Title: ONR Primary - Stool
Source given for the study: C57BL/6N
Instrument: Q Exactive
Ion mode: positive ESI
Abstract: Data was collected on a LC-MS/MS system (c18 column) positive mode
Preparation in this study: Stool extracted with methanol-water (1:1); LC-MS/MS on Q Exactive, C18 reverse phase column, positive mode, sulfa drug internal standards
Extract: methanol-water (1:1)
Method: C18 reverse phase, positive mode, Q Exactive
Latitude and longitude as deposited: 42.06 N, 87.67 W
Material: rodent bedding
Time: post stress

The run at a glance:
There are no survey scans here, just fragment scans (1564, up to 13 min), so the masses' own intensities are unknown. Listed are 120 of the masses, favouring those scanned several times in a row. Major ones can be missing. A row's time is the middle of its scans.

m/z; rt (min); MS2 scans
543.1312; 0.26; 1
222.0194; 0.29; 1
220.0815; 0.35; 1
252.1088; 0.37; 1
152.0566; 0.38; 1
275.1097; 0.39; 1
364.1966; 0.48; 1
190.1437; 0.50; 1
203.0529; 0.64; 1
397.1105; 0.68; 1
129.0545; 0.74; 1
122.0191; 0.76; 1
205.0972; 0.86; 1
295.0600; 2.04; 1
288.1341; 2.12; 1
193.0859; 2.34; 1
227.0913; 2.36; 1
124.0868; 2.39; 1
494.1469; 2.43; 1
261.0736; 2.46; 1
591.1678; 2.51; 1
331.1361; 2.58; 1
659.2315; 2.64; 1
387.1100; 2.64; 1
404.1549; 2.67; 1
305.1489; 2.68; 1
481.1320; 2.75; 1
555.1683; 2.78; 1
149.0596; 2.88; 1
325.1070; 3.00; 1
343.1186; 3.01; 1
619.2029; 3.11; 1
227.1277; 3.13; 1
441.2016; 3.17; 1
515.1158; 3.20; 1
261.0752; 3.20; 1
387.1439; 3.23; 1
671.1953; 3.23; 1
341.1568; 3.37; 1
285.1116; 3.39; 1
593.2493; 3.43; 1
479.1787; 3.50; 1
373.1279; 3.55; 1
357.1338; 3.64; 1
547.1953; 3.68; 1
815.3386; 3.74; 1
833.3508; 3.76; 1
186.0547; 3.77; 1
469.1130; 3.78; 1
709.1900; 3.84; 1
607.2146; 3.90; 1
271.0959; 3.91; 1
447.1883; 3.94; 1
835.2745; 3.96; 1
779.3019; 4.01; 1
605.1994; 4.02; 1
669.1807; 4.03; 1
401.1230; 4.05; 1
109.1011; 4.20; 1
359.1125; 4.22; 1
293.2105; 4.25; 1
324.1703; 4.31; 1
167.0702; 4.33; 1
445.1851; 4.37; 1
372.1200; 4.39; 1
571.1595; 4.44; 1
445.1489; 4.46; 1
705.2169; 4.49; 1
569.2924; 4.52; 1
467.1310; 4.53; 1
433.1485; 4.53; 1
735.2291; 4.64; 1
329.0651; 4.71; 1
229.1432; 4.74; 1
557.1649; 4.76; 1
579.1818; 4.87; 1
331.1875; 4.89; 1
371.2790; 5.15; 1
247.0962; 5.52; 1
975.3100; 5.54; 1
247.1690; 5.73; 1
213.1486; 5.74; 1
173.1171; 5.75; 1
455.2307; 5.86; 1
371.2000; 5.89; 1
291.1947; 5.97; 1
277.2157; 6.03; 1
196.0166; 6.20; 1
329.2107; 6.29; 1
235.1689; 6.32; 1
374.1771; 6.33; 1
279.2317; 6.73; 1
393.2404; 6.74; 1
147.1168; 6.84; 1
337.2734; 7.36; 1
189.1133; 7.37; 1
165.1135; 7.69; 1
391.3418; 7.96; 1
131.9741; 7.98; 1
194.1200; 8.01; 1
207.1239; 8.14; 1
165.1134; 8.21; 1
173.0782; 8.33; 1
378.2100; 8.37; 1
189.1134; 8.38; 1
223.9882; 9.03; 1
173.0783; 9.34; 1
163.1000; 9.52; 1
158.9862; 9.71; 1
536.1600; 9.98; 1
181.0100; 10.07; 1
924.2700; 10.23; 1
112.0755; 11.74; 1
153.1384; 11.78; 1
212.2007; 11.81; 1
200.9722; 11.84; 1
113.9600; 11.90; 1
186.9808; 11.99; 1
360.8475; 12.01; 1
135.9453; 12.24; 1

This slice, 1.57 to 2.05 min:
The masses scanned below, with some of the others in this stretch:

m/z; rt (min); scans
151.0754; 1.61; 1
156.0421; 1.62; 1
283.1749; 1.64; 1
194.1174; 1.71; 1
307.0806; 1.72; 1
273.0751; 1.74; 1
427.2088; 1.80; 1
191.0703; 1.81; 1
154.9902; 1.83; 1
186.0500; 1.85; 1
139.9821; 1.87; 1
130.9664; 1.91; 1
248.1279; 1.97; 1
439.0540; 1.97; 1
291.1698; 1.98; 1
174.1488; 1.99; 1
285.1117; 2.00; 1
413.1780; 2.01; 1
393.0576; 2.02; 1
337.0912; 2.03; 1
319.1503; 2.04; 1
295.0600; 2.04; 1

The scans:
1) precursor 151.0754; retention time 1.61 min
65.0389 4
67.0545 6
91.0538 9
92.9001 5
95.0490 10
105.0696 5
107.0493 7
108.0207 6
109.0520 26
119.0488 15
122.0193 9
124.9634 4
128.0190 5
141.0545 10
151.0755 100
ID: Ion C9H11O2+, likely [M+H]+ of C9H10O2; structure open. Confidence 0.86.
Chance of each structure for C9H10O2 [M+H]+:
  2-Methoxy-4-vinylphenol, C=Cc1ccc(O)c(OC)c1 0.33
  7-methoxybicyclo[4.2.0]octa-1(6),2,4-trien-2-ol, COC1Cc2c(O)cccc21 0.05
  Methyl phenylacetate, COC(=O)Cc1ccccc1 0.03
  none of these 0.59
Assigned peaks:
  65.0389 = C5H5+ (loss of C4H6O2)
  67.0545 = C5H7+ (loss of C4H4O2)
  91.0538 = C7H7+ (loss of C2H4O2)
  95.0490 = C6H7O+ (loss of C3H4O)
  105.0696 = C8H9+ (loss of CH2O2)
  107.0493 = C7H7O+ (loss of C2H4O)
  108.0207 = C6H4O2+•
  119.0488 = C8H7O+ (loss of CH4O)
  151.0755 = C9H11O2+ precursor

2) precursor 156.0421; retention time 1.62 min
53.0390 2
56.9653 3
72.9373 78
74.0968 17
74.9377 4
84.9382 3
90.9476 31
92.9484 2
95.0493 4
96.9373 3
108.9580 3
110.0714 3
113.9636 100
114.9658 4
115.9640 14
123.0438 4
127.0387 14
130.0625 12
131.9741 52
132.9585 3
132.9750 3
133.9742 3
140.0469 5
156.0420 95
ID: Best ion formula, uncertain: C8H7NNaO+. Another ion of the same compound would help confirm this. Some main peaks are unassigned, so the spectrum may be mixed.

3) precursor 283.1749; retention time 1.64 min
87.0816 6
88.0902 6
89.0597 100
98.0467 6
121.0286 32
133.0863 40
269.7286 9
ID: [M+H]+ of C12H26O7, probably Hexaethylene glycol, OCCOCCOCCOCCOCCOCCO. Confidence 0.79. Class: Organooxygen compounds.
Chance of each structure for C12H26O7 [M+H]+:
  Hexaethylene glycol, OCCOCCOCCOCCOCCOCCO 0.79
  none of these 0.21
Assigned peaks:
  89.0597 = C4H9O2+
  121.0286 = C7H5O2+
  133.0863 = C6H13O3+

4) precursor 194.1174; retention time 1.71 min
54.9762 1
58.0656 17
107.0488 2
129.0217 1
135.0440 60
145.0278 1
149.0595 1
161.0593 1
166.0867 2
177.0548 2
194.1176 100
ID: Tentatively (4-carboxyphenyl)methyl-trimethylazanium, C[N+](C)(C)Cc1ccc(C(=O)O)cc1 or a related isomer (C11H16NO2, [M]+). Confidence 0.52.
Chance of each structure for C11H16NO2 [M]+:
  (4-carboxyphenyl)methyl-trimethylazanium, C[N+](C)(C)Cc1ccc(C(=O)O)cc1 0.50
  (3-carboxyphenyl)methyl-trimethylazanium, C[N+](C)(C)Cc1cccc(C(=O)O)c1 0.06
  none of these 0.44
Assigned peaks:
  58.0656 = C3H8N+
  135.0440 = C8H7O2+ (loss of C3H9N)
  194.1176 = C11H16NO2+ precursor

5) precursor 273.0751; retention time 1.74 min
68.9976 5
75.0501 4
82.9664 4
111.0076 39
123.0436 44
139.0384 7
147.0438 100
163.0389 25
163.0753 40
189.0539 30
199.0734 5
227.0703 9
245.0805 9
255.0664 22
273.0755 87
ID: Ion formula C15H13O5+; adduct and structure open. Confidence 1.00.
Assigned peaks:
  68.9976 = C3HO2+
  111.0076 = C5H3O3+
  123.0436 = C7H7O2+
  139.0384 = C7H7O3+
  147.0438 = C9H7O2+
  163.0389 = C9H7O3+
  189.0539 = C11H9O3+ (loss of C4H4O2)
  227.0703 = C14H11O3+ (loss of CH2O2)
  245.0805 = C14H13O4+ (loss of CO)
  273.0755 = C15H13O5+ precursor

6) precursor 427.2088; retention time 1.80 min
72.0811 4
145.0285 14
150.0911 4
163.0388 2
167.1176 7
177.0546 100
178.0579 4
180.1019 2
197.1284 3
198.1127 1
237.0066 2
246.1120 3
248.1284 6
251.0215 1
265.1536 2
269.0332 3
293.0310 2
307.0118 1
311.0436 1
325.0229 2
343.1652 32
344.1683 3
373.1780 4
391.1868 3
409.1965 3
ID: Ion C20H31N2O8+, likely [M+H]+ of C20H30N2O8; structure open. Confidence 0.97.
Chance of each structure for C20H30N2O8 [M+H]+:
  COc1cc(C=CC(=O)NCCCCNCC(=O)C(O)C(O)C(O)CO)ccc1O (in silico) 0.22
  none of these 0.78
Assigned peaks:
  145.0285 = C9H5O2+
  150.0911 = C9H12NO+
  167.1176 = C9H15N2O+
  177.0546 = C10H9O3+
  248.1284 = C14H18NO3+
  343.1652 = C19H23N2O4+

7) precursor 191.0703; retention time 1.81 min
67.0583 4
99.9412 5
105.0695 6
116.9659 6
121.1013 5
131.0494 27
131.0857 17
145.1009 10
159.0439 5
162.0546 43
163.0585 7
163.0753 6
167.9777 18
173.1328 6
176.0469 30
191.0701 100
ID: Ion formula C11H11O3+; adduct and structure open.

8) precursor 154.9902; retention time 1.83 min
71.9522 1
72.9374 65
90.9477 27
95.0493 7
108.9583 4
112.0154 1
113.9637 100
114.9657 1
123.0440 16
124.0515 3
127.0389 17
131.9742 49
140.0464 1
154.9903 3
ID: Reads as inorganic or metal-containing ion. Confidence 0.80.

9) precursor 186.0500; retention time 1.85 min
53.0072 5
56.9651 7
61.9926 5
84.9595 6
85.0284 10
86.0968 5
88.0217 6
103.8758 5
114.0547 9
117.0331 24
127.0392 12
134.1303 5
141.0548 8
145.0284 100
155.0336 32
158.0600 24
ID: Fragments with one fitting formula: 114.0547 C5H8NO2+, 85.0284 C4H5O2+. Formula: undetermined. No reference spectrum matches.

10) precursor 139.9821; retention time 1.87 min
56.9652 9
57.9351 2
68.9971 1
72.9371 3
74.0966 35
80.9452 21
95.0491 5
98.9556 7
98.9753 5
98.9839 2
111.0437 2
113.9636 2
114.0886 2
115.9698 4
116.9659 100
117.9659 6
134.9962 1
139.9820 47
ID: Reads as inorganic or metal-containing ion. Confidence 0.80.

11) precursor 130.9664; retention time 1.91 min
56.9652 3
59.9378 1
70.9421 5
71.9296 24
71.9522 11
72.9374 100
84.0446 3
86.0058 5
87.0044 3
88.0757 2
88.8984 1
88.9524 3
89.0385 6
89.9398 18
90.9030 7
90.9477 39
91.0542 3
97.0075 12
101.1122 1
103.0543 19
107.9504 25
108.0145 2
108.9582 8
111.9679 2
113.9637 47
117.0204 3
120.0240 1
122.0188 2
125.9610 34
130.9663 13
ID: Reads as inorganic or metal-containing ion. Confidence 0.80.

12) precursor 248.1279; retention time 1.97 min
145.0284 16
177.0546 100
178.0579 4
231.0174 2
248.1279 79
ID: Ion formula C14H18NO3+; adduct and structure open. Confidence 1.00.
Assigned peaks:
  145.0284 = C9H5O2+
  177.0546 = C10H9O3+ (loss of C4H9N)
  248.1279 = C14H18NO3+ precursor

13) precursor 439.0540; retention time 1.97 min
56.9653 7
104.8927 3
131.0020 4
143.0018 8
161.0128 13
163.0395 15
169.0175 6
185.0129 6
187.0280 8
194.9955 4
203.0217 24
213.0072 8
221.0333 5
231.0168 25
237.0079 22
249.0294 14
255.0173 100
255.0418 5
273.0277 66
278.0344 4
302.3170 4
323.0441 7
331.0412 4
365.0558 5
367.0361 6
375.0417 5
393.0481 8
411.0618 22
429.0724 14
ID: Reads as metal adduct ion. Confidence 0.85.

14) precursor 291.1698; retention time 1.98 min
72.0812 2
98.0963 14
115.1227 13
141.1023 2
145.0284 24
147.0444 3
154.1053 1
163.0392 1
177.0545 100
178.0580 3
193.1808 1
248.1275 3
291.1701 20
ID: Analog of Feruloylputrescine (COc1cc(C=CC(=O)NCCCCN)ccc1O); mass difference +26.0157, +C2H2. That gives C16H22N2O3 ([M+H]+). Probably C2H2 more (two carbons and a double bond); the site is not known. The scaffold is a hypothesis.
Assigned peaks:
  72.0812 = C4H10N+
  98.0963 = C6H12N+
  115.1227 = C6H15N2+
  141.1023 = C7H13N2O+
  145.0284 = C9H5O2+
  147.0444 = C9H7O2+
  177.0545 = C10H9O3+
  248.1275 = C14H18NO3+ (loss of C2H5N)
  291.1701 = C16H23N2O3+ precursor

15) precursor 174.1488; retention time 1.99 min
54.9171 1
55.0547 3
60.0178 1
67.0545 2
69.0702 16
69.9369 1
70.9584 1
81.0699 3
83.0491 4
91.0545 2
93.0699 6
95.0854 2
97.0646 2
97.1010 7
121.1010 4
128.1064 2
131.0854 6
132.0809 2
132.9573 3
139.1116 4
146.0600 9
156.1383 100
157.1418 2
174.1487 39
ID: Tentatively 9-aminononanoic acid, NCCCCCCCCC(=O)O (C9H19NO2, [M+H]+). Confidence 0.66.
Chance of each structure for C9H19NO2 [M+H]+:
  9-aminononanoic acid, NCCCCCCCCC(=O)O 0.66
  none of these 0.34
Assigned peaks:
  69.0702 = C5H9+
  93.0699 = C7H9+
  97.1010 = C7H13+ (loss of C2H7NO2)
  156.1383 = C9H18NO+ (loss of H2O)
  174.1487 = C9H20NO2+ precursor

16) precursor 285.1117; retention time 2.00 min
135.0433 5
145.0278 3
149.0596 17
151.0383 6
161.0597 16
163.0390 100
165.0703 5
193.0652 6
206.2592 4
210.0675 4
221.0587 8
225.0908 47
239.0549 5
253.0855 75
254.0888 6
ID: Ion formula C17H17O4+; adduct and structure open. Confidence 1.00.
Assigned peaks:
  135.0433 = C8H7O2+
  149.0596 = C9H9O2+
  151.0383 = C8H7O3+
  161.0597 = C10H9O2+
  163.0390 = C9H7O3+
  165.0703 = C13H9+
  193.0652 = C14H9O+ (loss of C3H8O3)
  221.0587 = C15H9O2+
  225.0908 = C15H13O2+ (loss of C2H4O2)
  253.0855 = C16H13O3+ (loss of CH4O)

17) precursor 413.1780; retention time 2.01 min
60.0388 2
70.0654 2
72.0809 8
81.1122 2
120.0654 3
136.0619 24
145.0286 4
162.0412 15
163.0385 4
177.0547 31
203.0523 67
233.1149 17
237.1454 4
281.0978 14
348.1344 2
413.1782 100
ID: Best ion formula, uncertain: C18H30NaO9+. A better scan would help confirm this. Confidence 0.88.
Assigned peaks:
  145.0286 = C9H5O2+
  163.0385 = C9H7O3+
  177.0547 = C10H9O3+
  203.0523 = C6H12NaO6+
  233.1149 = C12H18NaO3+
  237.1454 = C12H22NaO3+
  413.1782 = C18H30NaO9+ precursor

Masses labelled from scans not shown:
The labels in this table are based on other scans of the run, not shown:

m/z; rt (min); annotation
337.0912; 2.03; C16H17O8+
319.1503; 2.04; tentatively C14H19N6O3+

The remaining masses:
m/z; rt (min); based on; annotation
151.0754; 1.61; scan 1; probably C9H10O2 [M+H]+
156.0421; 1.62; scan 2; tentatively C8H7NNaO+ (the spectrum may be mixed)
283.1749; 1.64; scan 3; likely Hexaethylene glycol, C12H26O7 [M+H]+, usually a lab contaminant
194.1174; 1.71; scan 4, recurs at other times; tentatively (4-carboxyphenyl)methyl-trimethylazanium or an isomer, C11H16NO2 [M]+, usually a lab contaminant (perhaps background, or a peak's tail)
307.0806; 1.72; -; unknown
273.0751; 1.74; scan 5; C15H13O5+
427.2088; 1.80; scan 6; probably C20H30N2O8 [M+H]+
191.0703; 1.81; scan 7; probably C11H11O3+
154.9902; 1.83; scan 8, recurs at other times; probably an inorganic or metal-containing ion (perhaps background, or a peak's tail)
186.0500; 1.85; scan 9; unknown
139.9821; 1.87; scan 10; probably an inorganic or metal-containing ion
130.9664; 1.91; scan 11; probably an inorganic or metal-containing ion
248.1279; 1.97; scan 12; C14H18NO3+
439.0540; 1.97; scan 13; probably a metal adduct ion
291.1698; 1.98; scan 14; probably C16H22N2O3 [M+H]+
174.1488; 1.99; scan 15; tentatively 9-aminononanoic acid, C9H19NO2 [M+H]+
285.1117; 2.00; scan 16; C17H17O4+
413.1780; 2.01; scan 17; tentatively C18H30NaO9+
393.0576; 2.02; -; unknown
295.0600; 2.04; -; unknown